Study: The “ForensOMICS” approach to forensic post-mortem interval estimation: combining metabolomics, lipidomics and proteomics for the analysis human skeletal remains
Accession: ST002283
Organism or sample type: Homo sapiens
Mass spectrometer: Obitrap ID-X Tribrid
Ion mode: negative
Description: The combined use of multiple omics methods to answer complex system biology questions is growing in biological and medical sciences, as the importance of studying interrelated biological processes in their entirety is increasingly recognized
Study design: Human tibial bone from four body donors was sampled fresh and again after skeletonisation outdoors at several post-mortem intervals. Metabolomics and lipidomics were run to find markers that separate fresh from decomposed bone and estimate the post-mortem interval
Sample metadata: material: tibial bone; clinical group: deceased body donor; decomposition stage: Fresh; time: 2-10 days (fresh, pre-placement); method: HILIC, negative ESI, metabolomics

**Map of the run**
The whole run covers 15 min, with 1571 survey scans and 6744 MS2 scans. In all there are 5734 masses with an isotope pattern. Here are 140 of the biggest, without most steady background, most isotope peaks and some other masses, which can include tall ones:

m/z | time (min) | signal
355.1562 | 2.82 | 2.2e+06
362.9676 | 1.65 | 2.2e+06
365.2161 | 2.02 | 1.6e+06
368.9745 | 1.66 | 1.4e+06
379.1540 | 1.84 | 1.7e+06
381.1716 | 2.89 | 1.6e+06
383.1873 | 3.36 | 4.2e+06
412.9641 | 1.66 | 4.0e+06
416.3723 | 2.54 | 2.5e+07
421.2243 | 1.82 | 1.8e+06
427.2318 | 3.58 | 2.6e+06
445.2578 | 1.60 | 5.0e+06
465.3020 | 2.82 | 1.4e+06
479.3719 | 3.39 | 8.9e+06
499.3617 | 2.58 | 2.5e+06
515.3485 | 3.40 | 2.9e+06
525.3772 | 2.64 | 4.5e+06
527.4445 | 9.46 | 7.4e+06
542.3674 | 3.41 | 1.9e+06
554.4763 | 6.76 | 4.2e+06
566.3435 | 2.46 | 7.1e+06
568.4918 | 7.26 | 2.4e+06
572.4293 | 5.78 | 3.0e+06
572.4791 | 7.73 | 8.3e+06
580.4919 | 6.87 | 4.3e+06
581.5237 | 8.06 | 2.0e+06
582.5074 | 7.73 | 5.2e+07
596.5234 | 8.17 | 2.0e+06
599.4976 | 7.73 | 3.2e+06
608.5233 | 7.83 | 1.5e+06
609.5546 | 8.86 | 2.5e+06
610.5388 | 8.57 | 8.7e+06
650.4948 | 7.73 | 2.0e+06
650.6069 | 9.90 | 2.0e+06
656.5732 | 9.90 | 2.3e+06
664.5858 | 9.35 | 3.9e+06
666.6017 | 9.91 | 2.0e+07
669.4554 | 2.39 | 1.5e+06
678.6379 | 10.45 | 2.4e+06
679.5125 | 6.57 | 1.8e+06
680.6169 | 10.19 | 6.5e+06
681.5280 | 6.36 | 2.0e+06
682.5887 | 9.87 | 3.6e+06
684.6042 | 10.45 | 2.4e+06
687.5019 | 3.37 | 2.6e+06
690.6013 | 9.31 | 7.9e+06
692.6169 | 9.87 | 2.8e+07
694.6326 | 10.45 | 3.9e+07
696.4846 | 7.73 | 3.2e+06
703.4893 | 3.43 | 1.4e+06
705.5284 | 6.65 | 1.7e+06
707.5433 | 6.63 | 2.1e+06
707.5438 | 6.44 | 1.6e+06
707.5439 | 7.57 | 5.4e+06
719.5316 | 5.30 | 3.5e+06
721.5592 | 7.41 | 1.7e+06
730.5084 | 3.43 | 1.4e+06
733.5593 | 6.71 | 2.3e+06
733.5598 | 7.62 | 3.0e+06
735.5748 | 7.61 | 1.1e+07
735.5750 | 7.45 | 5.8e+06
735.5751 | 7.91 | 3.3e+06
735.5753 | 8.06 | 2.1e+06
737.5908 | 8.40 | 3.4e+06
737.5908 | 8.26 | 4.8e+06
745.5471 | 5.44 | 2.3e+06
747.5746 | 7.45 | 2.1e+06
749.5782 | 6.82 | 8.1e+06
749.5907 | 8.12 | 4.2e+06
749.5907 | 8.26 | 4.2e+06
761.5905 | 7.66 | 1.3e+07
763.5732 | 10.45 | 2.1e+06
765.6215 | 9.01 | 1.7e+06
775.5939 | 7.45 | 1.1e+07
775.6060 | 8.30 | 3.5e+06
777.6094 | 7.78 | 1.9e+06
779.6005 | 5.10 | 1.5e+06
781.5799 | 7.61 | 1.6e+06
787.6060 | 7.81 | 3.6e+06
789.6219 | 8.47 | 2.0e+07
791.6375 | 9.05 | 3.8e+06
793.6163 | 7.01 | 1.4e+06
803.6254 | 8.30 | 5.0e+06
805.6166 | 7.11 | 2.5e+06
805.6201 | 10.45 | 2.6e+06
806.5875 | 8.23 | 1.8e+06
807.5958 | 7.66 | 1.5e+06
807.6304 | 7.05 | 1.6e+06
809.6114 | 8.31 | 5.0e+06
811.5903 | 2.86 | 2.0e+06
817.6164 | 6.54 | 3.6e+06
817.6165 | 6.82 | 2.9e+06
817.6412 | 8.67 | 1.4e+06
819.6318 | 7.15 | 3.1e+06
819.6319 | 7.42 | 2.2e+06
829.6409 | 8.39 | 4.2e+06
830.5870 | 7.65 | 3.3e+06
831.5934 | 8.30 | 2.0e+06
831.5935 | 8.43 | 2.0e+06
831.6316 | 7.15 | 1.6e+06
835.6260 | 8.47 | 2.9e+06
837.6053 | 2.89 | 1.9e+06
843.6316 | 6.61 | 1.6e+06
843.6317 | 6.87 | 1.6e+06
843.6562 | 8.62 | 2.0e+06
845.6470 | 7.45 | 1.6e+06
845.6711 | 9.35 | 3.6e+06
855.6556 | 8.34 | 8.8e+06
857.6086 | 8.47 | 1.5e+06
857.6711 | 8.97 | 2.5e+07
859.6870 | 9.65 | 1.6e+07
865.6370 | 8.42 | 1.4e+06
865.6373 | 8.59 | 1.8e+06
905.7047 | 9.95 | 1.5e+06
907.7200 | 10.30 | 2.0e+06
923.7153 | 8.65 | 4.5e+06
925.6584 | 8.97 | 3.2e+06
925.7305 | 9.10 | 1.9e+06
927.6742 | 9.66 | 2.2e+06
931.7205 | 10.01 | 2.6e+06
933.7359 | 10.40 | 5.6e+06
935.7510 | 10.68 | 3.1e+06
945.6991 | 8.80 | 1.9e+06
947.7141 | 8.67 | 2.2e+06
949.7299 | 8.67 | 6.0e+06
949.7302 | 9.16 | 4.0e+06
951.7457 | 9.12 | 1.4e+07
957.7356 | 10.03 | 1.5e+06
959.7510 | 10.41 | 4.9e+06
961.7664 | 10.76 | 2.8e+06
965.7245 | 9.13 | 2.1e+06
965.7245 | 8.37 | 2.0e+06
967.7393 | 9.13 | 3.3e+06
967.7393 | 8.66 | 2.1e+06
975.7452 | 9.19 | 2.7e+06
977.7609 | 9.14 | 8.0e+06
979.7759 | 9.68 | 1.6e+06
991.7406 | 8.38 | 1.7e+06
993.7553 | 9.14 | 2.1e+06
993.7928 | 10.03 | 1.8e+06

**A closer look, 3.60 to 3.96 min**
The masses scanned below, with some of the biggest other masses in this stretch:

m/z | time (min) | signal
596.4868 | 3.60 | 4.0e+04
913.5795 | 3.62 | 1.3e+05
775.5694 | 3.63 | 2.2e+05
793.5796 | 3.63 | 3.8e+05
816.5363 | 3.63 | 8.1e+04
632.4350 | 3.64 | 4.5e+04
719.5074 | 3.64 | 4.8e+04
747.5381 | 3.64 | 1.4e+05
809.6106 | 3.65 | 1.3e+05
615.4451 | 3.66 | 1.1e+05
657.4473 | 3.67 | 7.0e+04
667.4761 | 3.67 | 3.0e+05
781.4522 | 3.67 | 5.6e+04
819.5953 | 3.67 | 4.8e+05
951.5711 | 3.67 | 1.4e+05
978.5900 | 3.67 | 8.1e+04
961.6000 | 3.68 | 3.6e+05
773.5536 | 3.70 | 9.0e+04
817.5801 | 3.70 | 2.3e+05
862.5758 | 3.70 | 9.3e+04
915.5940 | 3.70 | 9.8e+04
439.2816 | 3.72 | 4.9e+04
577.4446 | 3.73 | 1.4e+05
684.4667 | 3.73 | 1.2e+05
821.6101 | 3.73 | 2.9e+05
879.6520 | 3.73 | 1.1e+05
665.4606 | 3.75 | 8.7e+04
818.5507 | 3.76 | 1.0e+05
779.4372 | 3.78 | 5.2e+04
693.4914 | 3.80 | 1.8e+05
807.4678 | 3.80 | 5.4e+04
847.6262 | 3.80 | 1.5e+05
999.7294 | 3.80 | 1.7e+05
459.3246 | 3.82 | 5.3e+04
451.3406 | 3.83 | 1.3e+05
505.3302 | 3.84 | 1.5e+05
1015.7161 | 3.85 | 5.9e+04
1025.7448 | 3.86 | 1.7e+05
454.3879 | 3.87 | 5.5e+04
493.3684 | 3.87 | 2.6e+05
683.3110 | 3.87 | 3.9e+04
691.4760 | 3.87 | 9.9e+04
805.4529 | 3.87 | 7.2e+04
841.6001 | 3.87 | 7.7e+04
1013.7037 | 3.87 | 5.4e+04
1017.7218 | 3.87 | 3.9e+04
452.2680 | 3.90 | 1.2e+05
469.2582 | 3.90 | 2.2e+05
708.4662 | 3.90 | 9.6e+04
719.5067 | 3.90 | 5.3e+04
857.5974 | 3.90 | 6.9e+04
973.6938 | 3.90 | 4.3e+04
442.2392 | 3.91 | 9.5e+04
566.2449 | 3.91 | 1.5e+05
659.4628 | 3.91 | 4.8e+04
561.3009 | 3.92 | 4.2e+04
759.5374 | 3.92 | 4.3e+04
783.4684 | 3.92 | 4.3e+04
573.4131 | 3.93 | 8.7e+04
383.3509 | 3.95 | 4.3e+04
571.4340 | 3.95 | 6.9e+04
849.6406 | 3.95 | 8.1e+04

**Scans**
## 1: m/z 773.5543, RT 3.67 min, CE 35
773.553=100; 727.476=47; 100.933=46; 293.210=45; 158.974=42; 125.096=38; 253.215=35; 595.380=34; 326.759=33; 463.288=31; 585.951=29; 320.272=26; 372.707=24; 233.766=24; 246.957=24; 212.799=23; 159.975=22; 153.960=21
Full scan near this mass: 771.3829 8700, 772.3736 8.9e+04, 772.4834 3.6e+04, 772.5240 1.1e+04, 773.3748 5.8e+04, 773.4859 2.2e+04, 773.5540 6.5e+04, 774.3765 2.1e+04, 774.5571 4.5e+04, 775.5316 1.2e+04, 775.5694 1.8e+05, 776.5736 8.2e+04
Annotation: Composition C46H77O9-; not identified further. Another ion of the same compound would help confirm this. Some main peaks are unassigned, so the spectrum may be mixed. The spectrum may be mixed.

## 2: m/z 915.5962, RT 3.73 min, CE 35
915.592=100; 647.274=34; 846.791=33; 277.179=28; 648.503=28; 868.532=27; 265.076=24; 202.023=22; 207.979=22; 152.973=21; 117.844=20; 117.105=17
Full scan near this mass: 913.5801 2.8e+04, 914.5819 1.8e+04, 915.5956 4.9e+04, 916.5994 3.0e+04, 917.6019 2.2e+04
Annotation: Tentative composition C56H83O10-. Another ion of the same compound would help confirm this. Some main peaks are unassigned, so the spectrum may be mixed.

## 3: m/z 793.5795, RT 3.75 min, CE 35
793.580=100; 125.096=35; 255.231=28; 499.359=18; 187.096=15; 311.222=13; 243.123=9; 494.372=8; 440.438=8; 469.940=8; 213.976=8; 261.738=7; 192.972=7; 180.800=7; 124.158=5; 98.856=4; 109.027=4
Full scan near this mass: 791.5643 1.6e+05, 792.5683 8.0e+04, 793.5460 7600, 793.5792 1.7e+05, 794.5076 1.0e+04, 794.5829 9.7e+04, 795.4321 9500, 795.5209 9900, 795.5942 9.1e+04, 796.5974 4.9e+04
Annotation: Tentative composition C46H81O10-.
Peak assignments:
  125.096 C8H13O-
  187.096 C9H15O4-
  243.123 C12H19O5-
  255.231 C16H31O2-
  311.222 C18H31O4-
  499.359 C28H51O7-
  793.580 C46H81O10- (precursor)

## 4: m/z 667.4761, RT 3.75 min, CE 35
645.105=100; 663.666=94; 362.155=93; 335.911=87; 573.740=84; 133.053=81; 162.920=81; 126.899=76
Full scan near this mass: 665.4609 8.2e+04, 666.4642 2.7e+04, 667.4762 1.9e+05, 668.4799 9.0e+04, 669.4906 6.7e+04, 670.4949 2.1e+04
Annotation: Tentative composition C36H66F3O7-. Another ion of the same compound would help confirm this. Some main peaks are unassigned, so the spectrum may be mixed.

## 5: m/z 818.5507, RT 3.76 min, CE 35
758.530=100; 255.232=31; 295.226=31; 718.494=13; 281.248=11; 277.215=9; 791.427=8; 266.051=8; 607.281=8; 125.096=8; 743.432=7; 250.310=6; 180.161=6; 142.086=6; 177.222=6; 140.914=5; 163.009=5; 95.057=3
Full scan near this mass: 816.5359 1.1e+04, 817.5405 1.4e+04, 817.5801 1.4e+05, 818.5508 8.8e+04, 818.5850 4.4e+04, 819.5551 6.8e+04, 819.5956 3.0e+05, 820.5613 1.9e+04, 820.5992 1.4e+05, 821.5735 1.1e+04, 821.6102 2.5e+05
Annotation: Tentatively the lipid PC 34:2;O (C42H80NO9P, [M+HCOO]-). Confidence 0.59.
Peak assignments:
  125.096 C8H13O-
  142.086 C7H12NO2-
  255.232 C16H31O2-
  277.215 C18H29O2-
  281.248 C18H33O2-
  295.226 C18H31O3-
  758.530 C41H77NO9P- (loss of C2H4O2)

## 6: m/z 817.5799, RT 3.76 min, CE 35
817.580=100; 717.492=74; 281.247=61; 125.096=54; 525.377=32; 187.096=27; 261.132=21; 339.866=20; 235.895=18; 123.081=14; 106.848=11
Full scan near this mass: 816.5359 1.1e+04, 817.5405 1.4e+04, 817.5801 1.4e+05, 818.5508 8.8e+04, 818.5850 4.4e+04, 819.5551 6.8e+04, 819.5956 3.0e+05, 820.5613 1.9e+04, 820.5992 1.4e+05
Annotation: Tentative composition C48H81O10-.
Peak assignments:
  123.081 C8H11O-
  125.096 C8H13O-
  187.096 C9H15O4-
  261.132 C12H21O6-
  281.247 C18H33O2-
  525.377 C30H53O7-
  717.492 C42H69O9-
  817.580 C48H81O10- (precursor)

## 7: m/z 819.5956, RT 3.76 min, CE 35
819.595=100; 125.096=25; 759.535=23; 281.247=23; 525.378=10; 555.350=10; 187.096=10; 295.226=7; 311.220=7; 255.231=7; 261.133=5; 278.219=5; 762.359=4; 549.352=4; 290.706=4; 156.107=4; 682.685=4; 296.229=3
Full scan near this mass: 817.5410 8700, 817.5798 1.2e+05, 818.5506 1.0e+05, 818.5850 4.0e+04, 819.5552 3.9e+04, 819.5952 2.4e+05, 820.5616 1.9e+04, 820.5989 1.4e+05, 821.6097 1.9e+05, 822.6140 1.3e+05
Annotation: Tentative composition C48H83O10-.
Peak assignments:
  125.096 C8H13O-
  187.096 C9H15O4-
  255.231 C16H31O2-
  261.133 C12H21O6-
  281.247 C18H33O2-
  295.226 C18H31O3-
  311.220 C18H31O4-
  525.378 C30H53O7-
  555.350 C30H51O9-
  759.535 C45H75O9- (loss of C3H8O)
  819.595 C48H83O10- (precursor)

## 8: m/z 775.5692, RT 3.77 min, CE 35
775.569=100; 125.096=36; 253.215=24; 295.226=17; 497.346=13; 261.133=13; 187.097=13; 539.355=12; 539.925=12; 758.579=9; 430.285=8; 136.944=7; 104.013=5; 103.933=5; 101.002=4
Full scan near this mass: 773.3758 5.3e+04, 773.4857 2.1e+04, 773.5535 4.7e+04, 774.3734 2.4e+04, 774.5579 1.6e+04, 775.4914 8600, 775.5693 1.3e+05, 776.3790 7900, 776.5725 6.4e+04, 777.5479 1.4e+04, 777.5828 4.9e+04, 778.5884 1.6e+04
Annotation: Tentative composition C46H79O9-.
Peak assignments:
  125.096 C8H13O-
  187.097 C9H15O4-
  253.215 C16H29O2-
  261.133 C12H21O6-
  295.226 C18H31O3-
  497.346 C28H49O7-
  539.355 C30H51O8-
  775.569 C46H79O9- (precursor)

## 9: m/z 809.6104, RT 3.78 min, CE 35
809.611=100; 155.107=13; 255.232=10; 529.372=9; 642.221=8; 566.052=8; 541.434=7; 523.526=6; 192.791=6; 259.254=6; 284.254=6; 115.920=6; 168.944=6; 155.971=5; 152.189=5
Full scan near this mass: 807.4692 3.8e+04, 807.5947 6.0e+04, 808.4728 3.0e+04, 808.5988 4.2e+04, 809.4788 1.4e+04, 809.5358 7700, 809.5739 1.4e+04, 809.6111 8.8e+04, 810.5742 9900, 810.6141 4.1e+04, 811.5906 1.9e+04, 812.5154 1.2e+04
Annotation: Tentative composition C47H85O10-. A better scan would help confirm this.

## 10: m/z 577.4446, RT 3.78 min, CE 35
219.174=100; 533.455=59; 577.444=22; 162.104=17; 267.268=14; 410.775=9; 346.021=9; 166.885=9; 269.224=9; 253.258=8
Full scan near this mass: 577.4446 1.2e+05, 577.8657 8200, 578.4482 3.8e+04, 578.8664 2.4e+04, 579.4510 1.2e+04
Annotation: Tentative composition C35H61O6-. Confidence 0.62.
Peak assignments:
  219.174 C15H23O-
  267.268 C18H35O-
  269.224 C20H29-
  533.455 C34H61O4- (loss of CO2)
  577.444 C35H61O6- (precursor)

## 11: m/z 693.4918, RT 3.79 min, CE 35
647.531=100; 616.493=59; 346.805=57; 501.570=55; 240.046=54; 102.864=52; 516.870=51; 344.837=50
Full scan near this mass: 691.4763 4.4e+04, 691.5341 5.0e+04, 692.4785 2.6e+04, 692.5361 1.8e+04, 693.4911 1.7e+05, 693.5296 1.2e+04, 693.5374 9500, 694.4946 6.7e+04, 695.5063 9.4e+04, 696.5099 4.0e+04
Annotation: Tentative composition C38H68F3O7-. Another ion of the same compound would help confirm this. Some main peaks are unassigned, so the spectrum may be mixed.

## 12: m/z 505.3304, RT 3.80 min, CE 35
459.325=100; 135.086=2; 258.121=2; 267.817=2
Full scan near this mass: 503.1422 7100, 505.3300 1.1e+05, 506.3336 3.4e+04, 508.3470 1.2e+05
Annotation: Tentative composition C33H45O4-. Confidence 0.54.
Peak assignments:
  459.325 C32H43O2- (loss of CH2O2)

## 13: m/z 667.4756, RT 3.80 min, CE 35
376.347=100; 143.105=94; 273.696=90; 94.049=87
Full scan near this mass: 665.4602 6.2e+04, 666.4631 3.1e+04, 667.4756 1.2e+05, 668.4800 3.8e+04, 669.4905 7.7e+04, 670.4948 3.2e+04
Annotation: Tentative composition C36H66F3O7-. Another ion of the same compound would help confirm this. Some main peaks are unassigned, so the spectrum may be mixed.

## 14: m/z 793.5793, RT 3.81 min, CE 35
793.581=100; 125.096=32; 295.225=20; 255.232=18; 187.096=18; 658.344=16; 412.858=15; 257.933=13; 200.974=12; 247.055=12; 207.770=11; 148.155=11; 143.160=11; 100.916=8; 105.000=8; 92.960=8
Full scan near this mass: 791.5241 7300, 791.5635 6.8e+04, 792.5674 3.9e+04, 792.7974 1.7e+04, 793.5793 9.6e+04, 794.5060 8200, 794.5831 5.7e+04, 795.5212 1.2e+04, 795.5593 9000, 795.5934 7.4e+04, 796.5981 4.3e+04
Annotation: Tentative composition C46H81O10-. A better scan would help confirm this.

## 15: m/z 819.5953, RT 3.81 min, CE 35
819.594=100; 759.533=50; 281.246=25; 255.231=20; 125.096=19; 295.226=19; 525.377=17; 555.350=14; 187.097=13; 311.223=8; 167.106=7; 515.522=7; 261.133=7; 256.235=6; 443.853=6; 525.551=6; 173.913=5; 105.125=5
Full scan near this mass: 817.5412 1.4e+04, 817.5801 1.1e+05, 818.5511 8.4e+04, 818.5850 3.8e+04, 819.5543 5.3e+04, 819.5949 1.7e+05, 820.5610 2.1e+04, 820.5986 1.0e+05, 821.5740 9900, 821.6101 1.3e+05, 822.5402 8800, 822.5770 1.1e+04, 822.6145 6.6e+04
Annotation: Tentative composition C48H83O10-.
Peak assignments:
  125.096 C8H13O-
  167.106 C10H15O2-
  187.097 C9H15O4-
  255.231 C16H31O2-
  261.133 C12H21O6-
  281.246 C18H33O2-
  295.226 C18H31O3-
  311.223 C18H31O4-
  515.522 C36H67O-
  525.377 C30H53O7-
  555.350 C30H51O9-
  759.533 C45H75O9- (loss of C3H8O)
  819.594 C48H83O10- (precursor)

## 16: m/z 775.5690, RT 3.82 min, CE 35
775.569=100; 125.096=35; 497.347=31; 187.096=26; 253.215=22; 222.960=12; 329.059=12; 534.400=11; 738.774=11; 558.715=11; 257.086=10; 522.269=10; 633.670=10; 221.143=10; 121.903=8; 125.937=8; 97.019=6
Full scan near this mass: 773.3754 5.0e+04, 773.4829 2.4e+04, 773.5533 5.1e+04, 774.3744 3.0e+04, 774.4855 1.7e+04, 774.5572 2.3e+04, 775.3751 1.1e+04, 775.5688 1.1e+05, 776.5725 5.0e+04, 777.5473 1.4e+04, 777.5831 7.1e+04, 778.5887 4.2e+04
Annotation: Tentative composition C46H79O9-.
Peak assignments:
  125.096 C8H13O-
  187.096 C9H15O4-
  253.215 C16H29O2-
  257.086 C8H17O9-
  497.347 C28H49O7-
  775.569 C46H79O9- (precursor)

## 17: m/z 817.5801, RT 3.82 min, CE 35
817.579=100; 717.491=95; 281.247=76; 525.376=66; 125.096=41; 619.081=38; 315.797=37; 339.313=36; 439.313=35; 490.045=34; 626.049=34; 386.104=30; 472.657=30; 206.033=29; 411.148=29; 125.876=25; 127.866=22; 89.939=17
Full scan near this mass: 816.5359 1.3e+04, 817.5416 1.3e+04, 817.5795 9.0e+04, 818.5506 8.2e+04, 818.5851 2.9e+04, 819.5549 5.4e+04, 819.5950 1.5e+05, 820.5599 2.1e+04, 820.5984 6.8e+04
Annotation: Composition C48H81O10-; not identified further. A better scan would help confirm this.

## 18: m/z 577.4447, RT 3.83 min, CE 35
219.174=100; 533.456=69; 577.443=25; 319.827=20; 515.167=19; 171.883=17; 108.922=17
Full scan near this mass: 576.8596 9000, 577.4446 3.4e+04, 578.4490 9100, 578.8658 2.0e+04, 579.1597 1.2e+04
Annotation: Mass differences fit CO2 to 533.456. Formula candidates: C35H61O6- 0.38.

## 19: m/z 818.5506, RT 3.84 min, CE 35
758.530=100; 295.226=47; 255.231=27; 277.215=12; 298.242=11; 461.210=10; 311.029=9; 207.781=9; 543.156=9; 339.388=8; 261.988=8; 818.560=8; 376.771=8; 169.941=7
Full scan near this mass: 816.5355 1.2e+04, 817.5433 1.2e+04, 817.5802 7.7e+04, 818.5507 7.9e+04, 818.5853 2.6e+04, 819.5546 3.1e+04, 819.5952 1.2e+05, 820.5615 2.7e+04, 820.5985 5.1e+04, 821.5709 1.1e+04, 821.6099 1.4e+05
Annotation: Tentatively the lipid PC 34:2;O (C42H80NO9P, [M+HCOO]-). Confidence 0.60.
Peak assignments:
  255.231 C16H31O2-
  277.215 C18H29O2-
  295.226 C18H31O3-
  311.029 C13H12O7P-
  461.210 C18H38O11P-
  758.530 C41H77NO9P- (loss of C2H4O2)
  818.560 C43H81NO11P- (precursor)

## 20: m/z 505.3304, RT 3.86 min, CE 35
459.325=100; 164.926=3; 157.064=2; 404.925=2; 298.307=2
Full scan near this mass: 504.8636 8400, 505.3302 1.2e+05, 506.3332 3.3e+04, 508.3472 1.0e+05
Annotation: Tentative composition C33H45O4-. A better scan would help confirm this. Confidence 0.71.
Peak assignments:
  459.325 C32H43O2- (loss of CH2O2)

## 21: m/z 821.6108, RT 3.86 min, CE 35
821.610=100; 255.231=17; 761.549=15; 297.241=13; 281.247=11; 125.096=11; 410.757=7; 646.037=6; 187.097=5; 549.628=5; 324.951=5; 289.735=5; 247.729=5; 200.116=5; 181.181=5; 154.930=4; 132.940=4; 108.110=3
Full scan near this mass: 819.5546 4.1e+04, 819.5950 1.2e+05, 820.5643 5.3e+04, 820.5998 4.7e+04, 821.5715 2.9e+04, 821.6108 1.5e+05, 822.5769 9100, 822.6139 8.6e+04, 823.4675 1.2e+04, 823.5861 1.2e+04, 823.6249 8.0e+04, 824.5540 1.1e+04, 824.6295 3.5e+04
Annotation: C48H85O10-; most likely C48H86O10 as [M-H]-. No structure assigned. A better scan would help confirm this. Confidence 0.86.
Peak assignments:
  125.096 C8H13O-
  187.097 C9H15O4-
  255.231 C16H31O2-
  281.247 C18H33O2-
  297.241 C18H33O3-
  761.549 C45H77O9- (loss of C3H8O)
  821.610 C48H85O10- (precursor)

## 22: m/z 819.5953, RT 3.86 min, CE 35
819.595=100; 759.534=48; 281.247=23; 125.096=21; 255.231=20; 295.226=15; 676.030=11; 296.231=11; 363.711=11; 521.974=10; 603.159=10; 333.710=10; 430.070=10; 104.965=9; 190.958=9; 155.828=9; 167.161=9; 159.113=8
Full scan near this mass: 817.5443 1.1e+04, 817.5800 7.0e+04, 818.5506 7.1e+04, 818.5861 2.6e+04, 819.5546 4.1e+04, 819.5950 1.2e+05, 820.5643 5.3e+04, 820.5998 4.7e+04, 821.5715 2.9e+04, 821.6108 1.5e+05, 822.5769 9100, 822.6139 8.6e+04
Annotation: Tentative composition C48H81O10-.

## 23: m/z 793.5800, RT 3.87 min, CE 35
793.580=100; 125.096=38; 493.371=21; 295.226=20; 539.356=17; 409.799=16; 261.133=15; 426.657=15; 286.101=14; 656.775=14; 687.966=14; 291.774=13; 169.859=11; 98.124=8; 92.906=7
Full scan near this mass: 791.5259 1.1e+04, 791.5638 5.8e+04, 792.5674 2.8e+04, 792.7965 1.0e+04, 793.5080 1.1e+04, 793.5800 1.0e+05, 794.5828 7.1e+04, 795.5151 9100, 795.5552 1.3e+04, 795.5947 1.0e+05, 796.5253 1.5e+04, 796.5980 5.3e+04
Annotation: Tentative composition C46H81O10-.
Peak assignments:
  125.096 C8H13O-
  261.133 C12H21O6-
  295.226 C18H31O3-
  493.371 C26H53O8-
  539.356 C30H51O8-
  793.580 C46H81O10- (precursor)

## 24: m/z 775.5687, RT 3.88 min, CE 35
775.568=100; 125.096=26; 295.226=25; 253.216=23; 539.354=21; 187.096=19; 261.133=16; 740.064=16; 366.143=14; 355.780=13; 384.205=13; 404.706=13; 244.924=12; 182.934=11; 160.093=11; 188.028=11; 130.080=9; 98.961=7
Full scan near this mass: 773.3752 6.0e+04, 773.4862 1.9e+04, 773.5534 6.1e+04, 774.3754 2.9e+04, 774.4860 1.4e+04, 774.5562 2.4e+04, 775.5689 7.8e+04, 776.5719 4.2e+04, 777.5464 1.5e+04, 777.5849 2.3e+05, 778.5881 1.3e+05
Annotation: Tentative composition C46H79O9-.
Peak assignments:
  125.096 C8H13O-
  187.096 C9H15O4-
  253.216 C16H29O2-
  261.133 C12H21O6-
  295.226 C18H31O3-
  539.354 C30H51O8-
  775.568 C46H79O9- (precursor)

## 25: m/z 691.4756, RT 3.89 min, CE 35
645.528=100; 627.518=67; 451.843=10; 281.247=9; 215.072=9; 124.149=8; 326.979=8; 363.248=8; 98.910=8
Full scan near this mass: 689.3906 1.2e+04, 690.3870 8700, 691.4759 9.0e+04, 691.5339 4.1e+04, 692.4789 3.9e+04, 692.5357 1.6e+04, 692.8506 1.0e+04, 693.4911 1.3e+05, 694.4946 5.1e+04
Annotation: Tentative composition C38H68NaO9-. Another ion of the same compound would help confirm this. Some main peaks are unassigned, so the spectrum may be mixed.

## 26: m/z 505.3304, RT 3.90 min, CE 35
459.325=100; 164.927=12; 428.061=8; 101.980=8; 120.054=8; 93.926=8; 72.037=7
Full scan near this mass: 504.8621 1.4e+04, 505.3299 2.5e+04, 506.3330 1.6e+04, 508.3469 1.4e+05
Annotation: Tentative composition C33H45O4-. A better scan would help confirm this. Confidence 0.71.
Peak assignments:
  459.325 C32H43O2- (loss of CH2O2)

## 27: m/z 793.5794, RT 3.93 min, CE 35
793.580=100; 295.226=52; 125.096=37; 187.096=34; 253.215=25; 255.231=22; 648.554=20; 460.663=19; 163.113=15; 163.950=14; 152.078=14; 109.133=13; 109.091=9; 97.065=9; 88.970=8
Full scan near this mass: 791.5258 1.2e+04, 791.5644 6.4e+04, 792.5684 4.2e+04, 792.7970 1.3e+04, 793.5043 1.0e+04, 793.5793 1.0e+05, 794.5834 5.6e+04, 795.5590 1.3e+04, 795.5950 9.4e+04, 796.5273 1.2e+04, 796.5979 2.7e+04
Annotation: Tentative composition C46H81O10-.
Peak assignments:
  97.065 C6H9O-
  125.096 C8H13O-
  163.113 C11H15O-
  187.096 C9H15O4-
  253.215 C16H29O2-
  255.231 C16H31O2-
  295.226 C18H31O3-
  793.580 C46H81O10- (precursor)

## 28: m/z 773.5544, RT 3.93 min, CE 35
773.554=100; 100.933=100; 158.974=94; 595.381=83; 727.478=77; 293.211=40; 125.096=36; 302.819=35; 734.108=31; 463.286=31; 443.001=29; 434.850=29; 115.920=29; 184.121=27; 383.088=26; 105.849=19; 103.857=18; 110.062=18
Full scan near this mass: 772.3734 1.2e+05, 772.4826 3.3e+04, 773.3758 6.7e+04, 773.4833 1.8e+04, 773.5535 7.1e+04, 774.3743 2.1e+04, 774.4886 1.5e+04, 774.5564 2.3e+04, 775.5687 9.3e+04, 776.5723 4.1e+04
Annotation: Composition C44H78NaO9-; not identified further. Another ion of the same compound would help confirm this. Some main peaks are unassigned, so the spectrum may be mixed. The spectrum may be mixed.

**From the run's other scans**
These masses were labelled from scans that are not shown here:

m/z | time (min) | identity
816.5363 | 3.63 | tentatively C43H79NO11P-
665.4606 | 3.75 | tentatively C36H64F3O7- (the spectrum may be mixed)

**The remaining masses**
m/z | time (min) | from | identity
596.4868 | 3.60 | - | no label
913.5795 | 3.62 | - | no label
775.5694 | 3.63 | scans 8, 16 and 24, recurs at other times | tentatively C46H79O9- (perhaps background, or a peak's tail)
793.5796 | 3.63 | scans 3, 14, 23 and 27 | tentatively C46H81O10-
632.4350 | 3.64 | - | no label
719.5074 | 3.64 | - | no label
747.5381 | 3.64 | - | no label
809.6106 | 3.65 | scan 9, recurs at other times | tentatively C47H85O10- (perhaps background, or a peak's tail)
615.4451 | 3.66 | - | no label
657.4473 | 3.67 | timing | probably [M+Cl]- of the molecule that gives 667.4761 (tentatively C35H65F3O5)
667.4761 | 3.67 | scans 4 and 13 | tentatively C36H66F3O7- (the spectrum may be mixed), which with 657.4473 and 684.4667 fits [M+HCOO]- of C35H65F3O5
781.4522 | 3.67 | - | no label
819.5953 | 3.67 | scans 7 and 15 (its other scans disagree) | tentatively C48H83O10-
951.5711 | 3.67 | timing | probably [M+Cl]- of the molecule that gives 915.5940 (tentatively C56H84O10)
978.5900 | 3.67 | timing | probably [M+NO3]- of the molecule that gives 915.5940 (tentatively C56H84O10)
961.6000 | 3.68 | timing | probably [M+HCOO]- of the molecule that gives 915.5940 (tentatively C56H84O10)
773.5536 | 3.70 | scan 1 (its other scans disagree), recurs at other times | probably C46H77O9- (the spectrum may be mixed) (perhaps background, or a peak's tail)
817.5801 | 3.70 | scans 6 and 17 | tentatively C48H81O10-
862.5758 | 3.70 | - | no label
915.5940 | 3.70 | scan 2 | tentatively C56H83O10- (the spectrum may be mixed), which with 961.6000, 951.5711 and 978.5900 fits [M-H]- of C56H84O10
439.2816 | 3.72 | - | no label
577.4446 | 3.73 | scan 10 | tentatively C35H61O6-
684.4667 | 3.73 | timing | probably [M+NO3]- of the molecule that gives 667.4761 (tentatively C35H65F3O5)
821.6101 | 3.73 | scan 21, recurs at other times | probably C48H86O10 [M-H]- (perhaps background, or a peak's tail)
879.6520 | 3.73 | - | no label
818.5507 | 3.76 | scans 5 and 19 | tentatively PC 34:2;O, C42H80NO9P [M+HCOO]-
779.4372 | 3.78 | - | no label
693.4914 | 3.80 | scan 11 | tentatively C38H68F3O7- (the spectrum may be mixed)
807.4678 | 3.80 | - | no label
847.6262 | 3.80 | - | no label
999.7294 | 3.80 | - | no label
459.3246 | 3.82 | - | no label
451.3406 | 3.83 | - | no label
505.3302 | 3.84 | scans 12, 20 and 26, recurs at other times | tentatively C33H45O4- (perhaps background, or a peak's tail)
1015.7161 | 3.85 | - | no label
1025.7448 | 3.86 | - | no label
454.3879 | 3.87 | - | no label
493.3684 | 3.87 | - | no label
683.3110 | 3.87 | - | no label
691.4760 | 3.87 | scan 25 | tentatively C38H68NaO9- (the spectrum may be mixed)
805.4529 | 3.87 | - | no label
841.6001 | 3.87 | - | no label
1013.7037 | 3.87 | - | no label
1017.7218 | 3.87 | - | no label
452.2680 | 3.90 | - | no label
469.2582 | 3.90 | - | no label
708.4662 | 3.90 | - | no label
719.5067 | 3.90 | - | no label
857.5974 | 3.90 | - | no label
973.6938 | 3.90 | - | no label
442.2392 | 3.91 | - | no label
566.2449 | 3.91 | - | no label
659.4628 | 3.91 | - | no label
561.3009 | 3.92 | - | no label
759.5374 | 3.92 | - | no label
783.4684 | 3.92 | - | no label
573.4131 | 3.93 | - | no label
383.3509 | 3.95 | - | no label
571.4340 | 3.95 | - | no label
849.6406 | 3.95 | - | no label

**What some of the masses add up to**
- At 3.67 min, 3 masses probably come from one molecule, C35H65F3O5: 667.4761 [M+HCOO]-, 657.4473 [M+Cl]- and 684.4667 [M+NO3]-.
- At 3.70 min, 4 masses probably come from one molecule, C56H84O10: 915.5940 [M-H]-, 961.6000 [M+HCOO]-, 951.5711 [M+Cl]- and 978.5900 [M+NO3]-.